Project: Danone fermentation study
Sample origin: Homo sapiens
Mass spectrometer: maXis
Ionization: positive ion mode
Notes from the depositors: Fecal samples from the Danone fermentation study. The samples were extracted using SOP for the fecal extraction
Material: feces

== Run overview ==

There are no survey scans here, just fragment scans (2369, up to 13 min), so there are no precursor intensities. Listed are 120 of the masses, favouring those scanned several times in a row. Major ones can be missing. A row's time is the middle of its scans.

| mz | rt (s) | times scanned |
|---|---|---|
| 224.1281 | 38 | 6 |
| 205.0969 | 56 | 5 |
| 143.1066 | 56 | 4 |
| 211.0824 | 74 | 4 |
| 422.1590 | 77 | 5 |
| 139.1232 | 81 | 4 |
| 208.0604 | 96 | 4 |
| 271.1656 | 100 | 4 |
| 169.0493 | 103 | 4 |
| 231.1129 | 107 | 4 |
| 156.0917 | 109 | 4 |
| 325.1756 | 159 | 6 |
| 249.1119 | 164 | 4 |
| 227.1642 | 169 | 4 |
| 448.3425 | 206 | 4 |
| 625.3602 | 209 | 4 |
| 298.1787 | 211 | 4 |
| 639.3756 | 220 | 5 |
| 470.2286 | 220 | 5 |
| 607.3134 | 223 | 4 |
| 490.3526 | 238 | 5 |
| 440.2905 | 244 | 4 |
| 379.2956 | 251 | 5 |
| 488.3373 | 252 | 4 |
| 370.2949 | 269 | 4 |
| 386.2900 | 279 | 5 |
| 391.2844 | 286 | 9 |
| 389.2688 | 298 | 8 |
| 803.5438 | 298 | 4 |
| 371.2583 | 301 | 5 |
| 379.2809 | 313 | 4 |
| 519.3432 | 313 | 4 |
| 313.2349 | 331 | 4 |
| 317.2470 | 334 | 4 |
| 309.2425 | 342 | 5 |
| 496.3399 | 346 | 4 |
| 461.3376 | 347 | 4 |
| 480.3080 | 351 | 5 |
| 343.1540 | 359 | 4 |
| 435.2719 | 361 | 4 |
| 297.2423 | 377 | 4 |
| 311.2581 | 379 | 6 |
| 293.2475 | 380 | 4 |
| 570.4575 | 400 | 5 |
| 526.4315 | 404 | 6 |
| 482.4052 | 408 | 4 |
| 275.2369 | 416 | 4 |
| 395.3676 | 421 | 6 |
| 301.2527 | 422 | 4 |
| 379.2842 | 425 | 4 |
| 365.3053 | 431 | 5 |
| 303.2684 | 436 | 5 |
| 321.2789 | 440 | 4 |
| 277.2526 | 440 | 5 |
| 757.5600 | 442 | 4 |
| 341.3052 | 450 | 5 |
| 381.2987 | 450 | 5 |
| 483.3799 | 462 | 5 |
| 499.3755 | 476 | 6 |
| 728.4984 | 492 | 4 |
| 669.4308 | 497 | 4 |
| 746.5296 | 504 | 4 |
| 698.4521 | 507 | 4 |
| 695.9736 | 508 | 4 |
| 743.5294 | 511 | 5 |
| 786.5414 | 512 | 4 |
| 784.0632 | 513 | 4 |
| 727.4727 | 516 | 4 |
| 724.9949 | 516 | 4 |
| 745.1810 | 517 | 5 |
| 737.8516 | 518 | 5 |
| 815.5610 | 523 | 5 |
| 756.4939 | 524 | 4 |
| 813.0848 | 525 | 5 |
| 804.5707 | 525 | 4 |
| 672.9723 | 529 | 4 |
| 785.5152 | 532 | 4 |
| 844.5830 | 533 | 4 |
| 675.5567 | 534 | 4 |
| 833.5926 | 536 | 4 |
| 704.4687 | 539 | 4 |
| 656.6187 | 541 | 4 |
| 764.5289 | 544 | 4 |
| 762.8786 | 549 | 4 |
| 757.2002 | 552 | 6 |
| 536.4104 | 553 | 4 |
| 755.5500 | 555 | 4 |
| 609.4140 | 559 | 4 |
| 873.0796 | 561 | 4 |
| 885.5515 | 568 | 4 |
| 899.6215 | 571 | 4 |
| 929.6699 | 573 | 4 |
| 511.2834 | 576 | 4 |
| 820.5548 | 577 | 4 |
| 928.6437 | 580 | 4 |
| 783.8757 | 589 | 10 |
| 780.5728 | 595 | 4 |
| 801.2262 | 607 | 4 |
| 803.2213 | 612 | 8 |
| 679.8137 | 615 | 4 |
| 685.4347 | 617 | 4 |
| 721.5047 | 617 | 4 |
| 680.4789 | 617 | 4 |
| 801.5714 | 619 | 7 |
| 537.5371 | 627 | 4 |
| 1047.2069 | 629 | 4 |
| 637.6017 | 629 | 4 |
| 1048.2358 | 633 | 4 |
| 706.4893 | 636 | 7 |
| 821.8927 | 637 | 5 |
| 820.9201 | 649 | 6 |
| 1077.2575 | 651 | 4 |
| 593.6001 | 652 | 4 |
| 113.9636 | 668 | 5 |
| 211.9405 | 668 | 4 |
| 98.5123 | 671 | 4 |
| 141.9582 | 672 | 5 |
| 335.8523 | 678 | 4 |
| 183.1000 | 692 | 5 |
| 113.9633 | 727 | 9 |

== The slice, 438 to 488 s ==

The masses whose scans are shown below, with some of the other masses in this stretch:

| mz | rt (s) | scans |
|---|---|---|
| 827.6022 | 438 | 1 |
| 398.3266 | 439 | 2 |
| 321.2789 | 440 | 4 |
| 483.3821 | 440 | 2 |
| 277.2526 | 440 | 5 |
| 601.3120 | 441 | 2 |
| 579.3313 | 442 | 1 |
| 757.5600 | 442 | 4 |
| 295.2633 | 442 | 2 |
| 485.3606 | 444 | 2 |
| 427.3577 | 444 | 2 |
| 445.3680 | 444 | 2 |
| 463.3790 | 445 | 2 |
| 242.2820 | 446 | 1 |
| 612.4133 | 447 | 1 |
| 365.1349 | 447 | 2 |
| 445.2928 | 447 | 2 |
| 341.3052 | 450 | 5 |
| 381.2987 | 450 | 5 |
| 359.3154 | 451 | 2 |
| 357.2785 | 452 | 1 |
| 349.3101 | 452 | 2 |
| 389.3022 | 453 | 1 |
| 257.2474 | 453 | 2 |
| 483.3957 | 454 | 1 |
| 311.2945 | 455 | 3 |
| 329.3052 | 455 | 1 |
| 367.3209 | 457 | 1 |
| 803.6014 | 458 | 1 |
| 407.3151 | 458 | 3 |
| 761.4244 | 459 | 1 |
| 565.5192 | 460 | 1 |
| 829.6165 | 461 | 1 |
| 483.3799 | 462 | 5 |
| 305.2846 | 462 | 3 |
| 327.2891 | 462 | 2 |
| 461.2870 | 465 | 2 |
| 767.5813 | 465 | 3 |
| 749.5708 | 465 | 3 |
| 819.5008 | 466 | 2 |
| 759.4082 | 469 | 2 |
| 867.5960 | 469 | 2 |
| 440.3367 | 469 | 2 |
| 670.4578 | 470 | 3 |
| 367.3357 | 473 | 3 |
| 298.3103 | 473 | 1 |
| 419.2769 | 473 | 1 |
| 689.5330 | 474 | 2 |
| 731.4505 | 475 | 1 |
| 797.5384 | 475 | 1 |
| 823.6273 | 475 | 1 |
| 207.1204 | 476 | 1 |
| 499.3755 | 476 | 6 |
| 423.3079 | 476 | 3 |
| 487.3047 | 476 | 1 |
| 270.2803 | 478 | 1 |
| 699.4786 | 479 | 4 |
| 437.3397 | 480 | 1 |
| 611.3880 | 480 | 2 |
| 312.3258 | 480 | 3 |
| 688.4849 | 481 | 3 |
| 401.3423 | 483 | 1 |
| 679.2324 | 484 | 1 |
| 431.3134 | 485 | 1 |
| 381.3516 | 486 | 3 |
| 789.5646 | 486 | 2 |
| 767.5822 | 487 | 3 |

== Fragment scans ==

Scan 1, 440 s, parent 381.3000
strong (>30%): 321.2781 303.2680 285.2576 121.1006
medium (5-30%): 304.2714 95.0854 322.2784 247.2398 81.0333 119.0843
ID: Ion formula probably C23H41O4+. Confidence 0.59.
Ranked candidates for C23H40O4 [M+H]+: Persin, CCCCCC=CCC=CCCCCCCCC(=O)CC(O)COC(C)=O, p=16%; not listed, p=84%
Peak assignments: 321.2781 C21H37O2+ (loss of C2H4O2); 303.2680 C21H35O+ (loss of C2H6O3); 285.2576 C21H33+; 121.1006 C9H13+; 95.0854 C7H11+; 81.0333 C5H5O+

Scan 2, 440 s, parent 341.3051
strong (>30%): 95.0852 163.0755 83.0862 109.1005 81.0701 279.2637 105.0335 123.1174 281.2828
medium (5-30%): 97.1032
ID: Composition C21H41O3+; not identified further. Confidence 0.98.
Peak assignments: 281.2828 C19H37O+ (loss of C2H4O2); 123.1174 C9H15+; 109.1005 C8H13+; 95.0852 C7H11+; 83.0862 C6H11+; 81.0701 C6H9+

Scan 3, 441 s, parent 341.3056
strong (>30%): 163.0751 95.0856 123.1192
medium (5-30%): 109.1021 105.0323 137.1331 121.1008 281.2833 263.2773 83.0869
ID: Composition C21H41O3+; not identified further.

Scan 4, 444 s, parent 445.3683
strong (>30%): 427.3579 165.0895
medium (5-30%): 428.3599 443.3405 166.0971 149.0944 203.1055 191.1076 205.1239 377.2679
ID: Ion formula probably C29H49O3+. This scan alone may not settle the call.

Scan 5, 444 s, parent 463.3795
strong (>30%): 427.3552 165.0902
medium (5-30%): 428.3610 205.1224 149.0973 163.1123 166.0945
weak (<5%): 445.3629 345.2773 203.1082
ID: Tentatively Cc1c(C)c2c(c(C)c1O)CCC(C)(CCCC(C)CCCC(C)(O)CCCC(C)(C)O)O2 or a related isomer (C29H50O4, [M+H]+). Confidence 0.51.
Ranked candidates for C29H50O4 [M+H]+: Cc1c(C)c2c(c(C)c1O)CCC(C)(CCCC(C)CCCC(C)(O)CCCC(C)(C)O)O2, p=37%; CC1=C(C)C(=O)C(CCC(C)(O)CCCC(C)CCCC(C)CCCC(C)(C)O)=C(C)C1=O, p=10%; Cc1c(C)c2c(c(C)c1O)CCC(C)(CCCC(C)CC(O)CC(C)CCCC(C)(C)O)O2, p=9%; Cc1c(C)c2c(c(C)c1O)CC(O)C(C)(CCCC(C)CCCC(C)CCCC(C)CO)O2 (in silico), p=4%; not listed, p=40%
Peak assignments: 427.3552 C29H47O2+ (loss of 2 H2O); 345.2773 C23H37O2+; 205.1224 C13H17O2+; 165.0902 C10H13O2+; 163.1123 C11H15O+

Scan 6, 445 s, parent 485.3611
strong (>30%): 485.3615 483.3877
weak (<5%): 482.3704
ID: Elutes with scan 5, and the two masses fit one molecule, C29H50O4, as [M+H]+ there and [M+Na]+ here. Without that clue: Ion formula probably C31H49O4+. This scan alone may not settle the call.

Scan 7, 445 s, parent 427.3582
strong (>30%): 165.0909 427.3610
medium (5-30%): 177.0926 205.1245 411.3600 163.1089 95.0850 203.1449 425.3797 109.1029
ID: Elutes with scan 5, and together they fit one molecule, C29H50O4, as [M+H]+ there and [M+H-2H2O]+ here. From this scan alone: Ranked ion formulas (unconfirmed): C29H47O2+, score 0.29. By mass alone: 95.0850 C7H11+.

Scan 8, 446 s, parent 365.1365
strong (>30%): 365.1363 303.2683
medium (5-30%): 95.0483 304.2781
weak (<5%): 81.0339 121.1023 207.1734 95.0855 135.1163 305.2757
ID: Ion formula probably C20H22NaO5+. This scan alone may not settle the call.

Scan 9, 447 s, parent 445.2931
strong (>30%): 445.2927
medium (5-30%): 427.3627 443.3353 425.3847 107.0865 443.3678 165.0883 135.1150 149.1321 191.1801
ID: By mass alone: 149.1321 C11H17+.

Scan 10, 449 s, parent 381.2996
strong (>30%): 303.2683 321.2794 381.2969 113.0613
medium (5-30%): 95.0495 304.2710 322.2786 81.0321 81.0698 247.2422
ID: Ion formula probably C23H41O4+. This scan alone may not settle the call. Confidence 0.82.
Peak assignments: 381.2969 C23H41O4+ (precursor); 321.2794 C21H37O2+ (loss of C2H4O2); 303.2683 C21H35O+ (loss of C2H6O3); 247.2422 C18H31+; 95.0495 C6H7O+; 81.0698 C6H9+

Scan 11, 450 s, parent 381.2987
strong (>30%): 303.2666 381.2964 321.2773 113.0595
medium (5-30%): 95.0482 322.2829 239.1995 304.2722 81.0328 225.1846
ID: Precursor loses C2H4O2 to 321.2773. By mass alone: 113.0595 C6H9O2+.

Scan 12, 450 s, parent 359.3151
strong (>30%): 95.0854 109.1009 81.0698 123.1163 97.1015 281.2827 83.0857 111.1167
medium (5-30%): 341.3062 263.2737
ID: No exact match. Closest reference: Avocadene 1-acetate, C=CCCCCCCCCCCCC(O)CC(O)COC(C)=O ([M+H]+ 329.2686), shifted by +30.0470 (+C2H6). That gives C21H42O4 ([M+H]+). The link is tentative.
Peak assignments: 281.2827 C19H37O+ (loss of C2H6O3); 263.2737 C19H35+; 123.1163 C9H15+; 111.1167 C8H15+; 109.1009 C8H13+; 97.1015 C7H13+; 95.0854 C7H11+; 83.0857 C6H11+; 81.0698 C6H9+

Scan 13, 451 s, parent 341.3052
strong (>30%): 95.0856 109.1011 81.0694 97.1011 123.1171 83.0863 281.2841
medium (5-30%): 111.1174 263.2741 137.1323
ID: Appears at about the same time as scan 12, and together they fit one molecule, C21H42O4, as [M+H]+ there and [M+H-H2O]+ here. That would make the ion C21H41O3+.
Peak assignments: 281.2841 C19H37O+ (loss of C2H4O2); 263.2741 C19H35+ (loss of C2H6O3); 137.1323 C10H17+; 123.1171 C9H15+; 111.1174 C8H15+; 109.1011 C8H13+; 97.1011 C7H13+; 95.0856 C7H11+; 83.0863 C6H11+; 81.0694 C6H9+

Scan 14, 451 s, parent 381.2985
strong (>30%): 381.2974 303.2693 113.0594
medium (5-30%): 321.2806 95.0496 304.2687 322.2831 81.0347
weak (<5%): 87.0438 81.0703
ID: Appears at about the same time as scan 12, and together they fit one molecule, C21H42O4, as [M+H]+ there and [M+Na]+ here. From this scan alone: Composition C23H41O4+; not identified further. This scan alone may not settle the call.

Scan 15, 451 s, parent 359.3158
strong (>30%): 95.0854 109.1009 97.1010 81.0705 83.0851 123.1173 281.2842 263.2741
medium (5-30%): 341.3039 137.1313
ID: Likely formula C21H42O4 ([M+H]+, ion C21H43O4+). Confidence 0.99. Class: Fatty Acyls.
Ranked candidates for C21H42O4 [M+H]+: CCCCCCCCCCCCCCCC(O)CC(O)COC(C)=O (in silico), p=15%; not listed, p=85%
Peak assignments: 341.3039 C21H41O3+ (loss of H2O); 281.2842 C19H37O+ (loss of C2H6O3); 123.1173 C9H15+; 109.1009 C8H13+; 97.1010 C7H13+; 95.0854 C7H11+; 83.0851 C6H11+; 81.0705 C6H9+

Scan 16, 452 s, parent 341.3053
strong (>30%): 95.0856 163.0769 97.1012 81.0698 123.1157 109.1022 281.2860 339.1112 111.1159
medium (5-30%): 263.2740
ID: Appears at about the same time as scan 12, and together they fit one molecule, C21H42O4, as [M+H]+ there and [M+H-H2O]+ here. So this ion is probably C21H41O3+.
Peak assignments: 263.2740 C19H35+ (loss of C2H6O3); 111.1159 C8H15+; 97.1012 C7H13+; 95.0856 C7H11+; 81.0698 C6H9+

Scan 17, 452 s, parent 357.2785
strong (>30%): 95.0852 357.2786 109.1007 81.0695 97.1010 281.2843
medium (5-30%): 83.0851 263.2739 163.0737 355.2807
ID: Composition C24H37O2+; not identified further. Confidence 0.95.
Peak assignments: 357.2786 C24H37O2+ (precursor); 109.1007 C8H13+; 97.1010 C7H13+; 95.0852 C7H11+; 83.0851 C6H11+; 81.0695 C6H9+

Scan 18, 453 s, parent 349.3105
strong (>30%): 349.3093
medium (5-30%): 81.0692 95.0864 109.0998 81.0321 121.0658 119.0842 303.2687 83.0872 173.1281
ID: Precursor loses C2H6O to 303.2687. By mass alone: 81.0692 C6H9+.

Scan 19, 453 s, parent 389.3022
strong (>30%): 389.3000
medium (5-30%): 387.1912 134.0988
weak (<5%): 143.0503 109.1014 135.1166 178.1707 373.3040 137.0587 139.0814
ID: Ion formula probably C23H42NaO3+. This ion alone may not settle the call.

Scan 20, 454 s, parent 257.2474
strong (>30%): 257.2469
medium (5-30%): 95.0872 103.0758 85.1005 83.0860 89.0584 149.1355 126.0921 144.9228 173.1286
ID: Likely formula C16H32O2 ([M+H]+, ion C16H33O2+).

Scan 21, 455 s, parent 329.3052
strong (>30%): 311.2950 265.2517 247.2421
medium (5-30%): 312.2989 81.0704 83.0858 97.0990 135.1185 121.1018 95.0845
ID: Composition C20H41O3+; not identified further. This ion alone may not settle the call. Confidence 0.93.
Peak assignments: 311.2950 C20H39O2+ (loss of H2O); 265.2517 C18H33O+; 247.2421 C18H31+; 121.1018 C9H13+; 95.0845 C7H11+; 83.0858 C6H11+; 81.0704 C6H9+

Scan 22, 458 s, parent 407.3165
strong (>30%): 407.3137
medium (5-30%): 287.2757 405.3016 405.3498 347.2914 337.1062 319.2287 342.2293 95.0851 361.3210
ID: Ion formula probably C25H43O4+. This scan alone may not settle the call.

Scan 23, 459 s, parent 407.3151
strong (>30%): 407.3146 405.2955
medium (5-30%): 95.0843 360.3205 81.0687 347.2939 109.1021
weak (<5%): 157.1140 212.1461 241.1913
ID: Ion formula probably C25H43O4+. This scan alone may not settle the call.

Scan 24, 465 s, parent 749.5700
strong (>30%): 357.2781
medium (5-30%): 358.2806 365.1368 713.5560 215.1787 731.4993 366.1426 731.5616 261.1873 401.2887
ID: Composition C48H77O6+; not identified further. Confidence 0.96.
Peak assignments: 731.5616 C48H75O5+ (loss of H2O); 401.2887 C22H41O6+; 365.1368 C22H21O5+; 357.2781 C24H37O2+; 215.1787 C16H23+

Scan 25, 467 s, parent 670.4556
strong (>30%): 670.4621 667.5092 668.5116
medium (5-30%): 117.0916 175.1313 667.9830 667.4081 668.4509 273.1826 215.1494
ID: Unassigned.

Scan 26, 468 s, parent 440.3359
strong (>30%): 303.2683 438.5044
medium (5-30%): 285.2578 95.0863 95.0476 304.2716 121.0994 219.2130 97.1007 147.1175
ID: Ion formula probably C25H46NO5+. This scan alone may not settle the call. Confidence 0.80.
Peak assignments: 303.2683 C21H35O+; 147.1175 C11H15+; 97.1007 C7H13+; 95.0863 C7H11+

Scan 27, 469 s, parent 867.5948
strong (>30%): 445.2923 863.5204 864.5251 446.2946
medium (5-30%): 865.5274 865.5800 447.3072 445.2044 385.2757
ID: Composition C50H84NaO10+; not identified further. This scan alone may not settle the call. Much of the strong signal is not assigned to this ion.

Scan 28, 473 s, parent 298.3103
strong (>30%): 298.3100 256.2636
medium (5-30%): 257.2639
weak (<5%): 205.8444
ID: Likely formula C19H39NO ([M+H]+, ion C19H40NO+). Confidence 0.92. Class: Fatty Acyls. This scan alone may not settle the call.
Peak assignments: 256.2636 C16H34NO+ (loss of C3H6)

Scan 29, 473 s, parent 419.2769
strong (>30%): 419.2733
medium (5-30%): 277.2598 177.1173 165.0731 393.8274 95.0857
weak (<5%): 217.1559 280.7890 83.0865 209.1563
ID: By mass alone: 95.0857 C7H11+.

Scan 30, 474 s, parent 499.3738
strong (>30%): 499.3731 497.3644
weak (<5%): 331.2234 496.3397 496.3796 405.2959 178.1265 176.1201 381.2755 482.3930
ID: Ion formula probably C30H52NaO4+. This scan alone may not settle the call.

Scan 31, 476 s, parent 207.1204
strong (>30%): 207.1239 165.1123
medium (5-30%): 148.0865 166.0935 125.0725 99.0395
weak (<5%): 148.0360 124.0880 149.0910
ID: By mass alone: 165.1123 C7H17O4+.

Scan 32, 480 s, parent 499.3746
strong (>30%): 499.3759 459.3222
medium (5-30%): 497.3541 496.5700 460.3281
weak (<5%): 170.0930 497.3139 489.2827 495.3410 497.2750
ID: Ion formula probably C30H52NaO4+. This scan alone may not settle the call.

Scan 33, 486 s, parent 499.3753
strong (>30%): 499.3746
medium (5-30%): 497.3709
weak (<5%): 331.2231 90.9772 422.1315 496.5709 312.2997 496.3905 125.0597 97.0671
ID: Ion formula probably C30H52NaO4+. This scan alone may not settle the call.

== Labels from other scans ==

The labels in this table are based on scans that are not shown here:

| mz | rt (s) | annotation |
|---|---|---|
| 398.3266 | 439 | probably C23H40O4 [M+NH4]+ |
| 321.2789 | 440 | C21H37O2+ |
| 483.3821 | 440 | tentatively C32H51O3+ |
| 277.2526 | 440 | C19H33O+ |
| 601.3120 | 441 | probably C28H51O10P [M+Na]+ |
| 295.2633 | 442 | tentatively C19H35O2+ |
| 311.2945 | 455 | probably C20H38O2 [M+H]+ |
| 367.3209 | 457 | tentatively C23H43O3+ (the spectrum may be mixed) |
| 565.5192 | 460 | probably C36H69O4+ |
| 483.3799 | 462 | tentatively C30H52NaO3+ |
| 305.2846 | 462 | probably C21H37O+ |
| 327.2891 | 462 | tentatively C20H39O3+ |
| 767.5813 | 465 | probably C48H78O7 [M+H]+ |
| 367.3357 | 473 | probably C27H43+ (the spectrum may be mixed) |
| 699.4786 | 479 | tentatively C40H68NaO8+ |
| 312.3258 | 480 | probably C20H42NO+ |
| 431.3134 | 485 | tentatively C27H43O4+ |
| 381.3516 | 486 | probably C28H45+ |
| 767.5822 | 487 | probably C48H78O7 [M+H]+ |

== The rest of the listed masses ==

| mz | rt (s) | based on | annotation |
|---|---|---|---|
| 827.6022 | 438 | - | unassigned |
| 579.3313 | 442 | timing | probably [M+H]+ of the molecule that gives 601.3120 (C28H51O10P) |
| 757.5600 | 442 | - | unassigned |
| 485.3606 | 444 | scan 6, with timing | tentatively C31H49O4+, though it may just be [M+Na]+ of the molecule that gives 463.3790 (C29H50O4) |
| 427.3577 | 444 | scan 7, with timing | probably [M+H-2H2O]+ of the molecule that gives 463.3790 (C29H50O4) |
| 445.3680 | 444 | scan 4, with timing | probably [M+H-H2O]+ of the molecule that gives 463.3790 (C29H50O4) |
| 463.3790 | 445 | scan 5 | tentatively Cc1c(C)c2c(c(C)c1O)CCC(C)(CCCC(C)CCCC(C)(O)CCCC(C)(C)O)O2 or an isomer, C29H50O4 [M+H]+ |
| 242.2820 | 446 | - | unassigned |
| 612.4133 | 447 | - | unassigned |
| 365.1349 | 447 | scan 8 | tentatively C20H22NaO5+ |
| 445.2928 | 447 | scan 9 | unassigned |
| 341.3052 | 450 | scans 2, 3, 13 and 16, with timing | probably [M+H-H2O]+ of the molecule that gives 359.3154 (C21H42O4) |
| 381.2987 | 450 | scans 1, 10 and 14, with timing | tentatively C23H41O4+, though it may just be [M+Na]+ of the molecule that gives 359.3154 (C21H42O4) |
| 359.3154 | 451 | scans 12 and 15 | probably C21H42O4 [M+H]+ |
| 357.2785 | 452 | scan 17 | C24H37O2+ |
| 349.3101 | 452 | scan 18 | unassigned |
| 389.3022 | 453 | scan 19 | tentatively C23H42NaO3+ |
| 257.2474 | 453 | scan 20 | probably C16H32O2 [M+H]+ |
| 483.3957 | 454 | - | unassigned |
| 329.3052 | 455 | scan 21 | probably C20H41O3+ |
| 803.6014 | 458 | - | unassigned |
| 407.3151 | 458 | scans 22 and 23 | tentatively C25H43O4+ |
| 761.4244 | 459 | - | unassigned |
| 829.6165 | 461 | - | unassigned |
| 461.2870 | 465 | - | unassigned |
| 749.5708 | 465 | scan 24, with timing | probably [M+H-H2O]+ of the molecule that gives 767.5813 (C48H78O7) |
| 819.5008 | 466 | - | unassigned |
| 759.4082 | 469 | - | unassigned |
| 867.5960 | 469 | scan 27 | probably C50H84NaO10+ (the spectrum may be mixed) |
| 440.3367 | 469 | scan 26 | tentatively C25H46NO5+ |
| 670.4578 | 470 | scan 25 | unassigned |
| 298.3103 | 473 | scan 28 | probably C19H39NO [M+H]+ |
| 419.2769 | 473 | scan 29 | unassigned |
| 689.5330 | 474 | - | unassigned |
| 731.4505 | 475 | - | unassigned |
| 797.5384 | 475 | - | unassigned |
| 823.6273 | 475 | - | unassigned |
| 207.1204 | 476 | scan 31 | unassigned |
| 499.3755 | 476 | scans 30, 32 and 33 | tentatively C30H52NaO4+ |
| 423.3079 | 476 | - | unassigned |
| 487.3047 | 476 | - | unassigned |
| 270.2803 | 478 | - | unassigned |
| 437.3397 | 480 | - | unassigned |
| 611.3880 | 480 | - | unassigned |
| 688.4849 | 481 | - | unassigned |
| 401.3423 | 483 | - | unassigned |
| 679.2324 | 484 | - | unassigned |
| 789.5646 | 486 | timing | probably [M+Na]+ of the molecule that gives 767.5822 (C48H78O7) |

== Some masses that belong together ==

- At 441 s, 2 masses probably come from one molecule, C28H51O10P: 601.3120 [M+Na]+ and 579.3313 [M+H]+.
- At 445 s, 3 masses probably come from one molecule, tentatively Cc1c(C)c2c(c(C)c1O)CCC(C)(CCCC(C)CCCC(C)(O)CCCC(C)(C)O)O2 or an isomer (C29H50O4): 463.3790 [M+H]+, 445.3680 [M+H-H2O]+ and 427.3577 [M+H-2H2O]+.
- At 451 s, 2 masses probably come from one molecule, C21H42O4: 359.3154 [M+H]+ and 341.3052 [M+H-H2O]+.
- At 465 s, 2 masses probably come from one molecule, C48H78O7: 767.5813 [M+H]+ and 749.5708 [M+H-H2O]+.
- At 487 s, 2 masses probably come from one molecule, C48H78O7: 767.5822 [M+H]+ and 789.5646 [M+Na]+.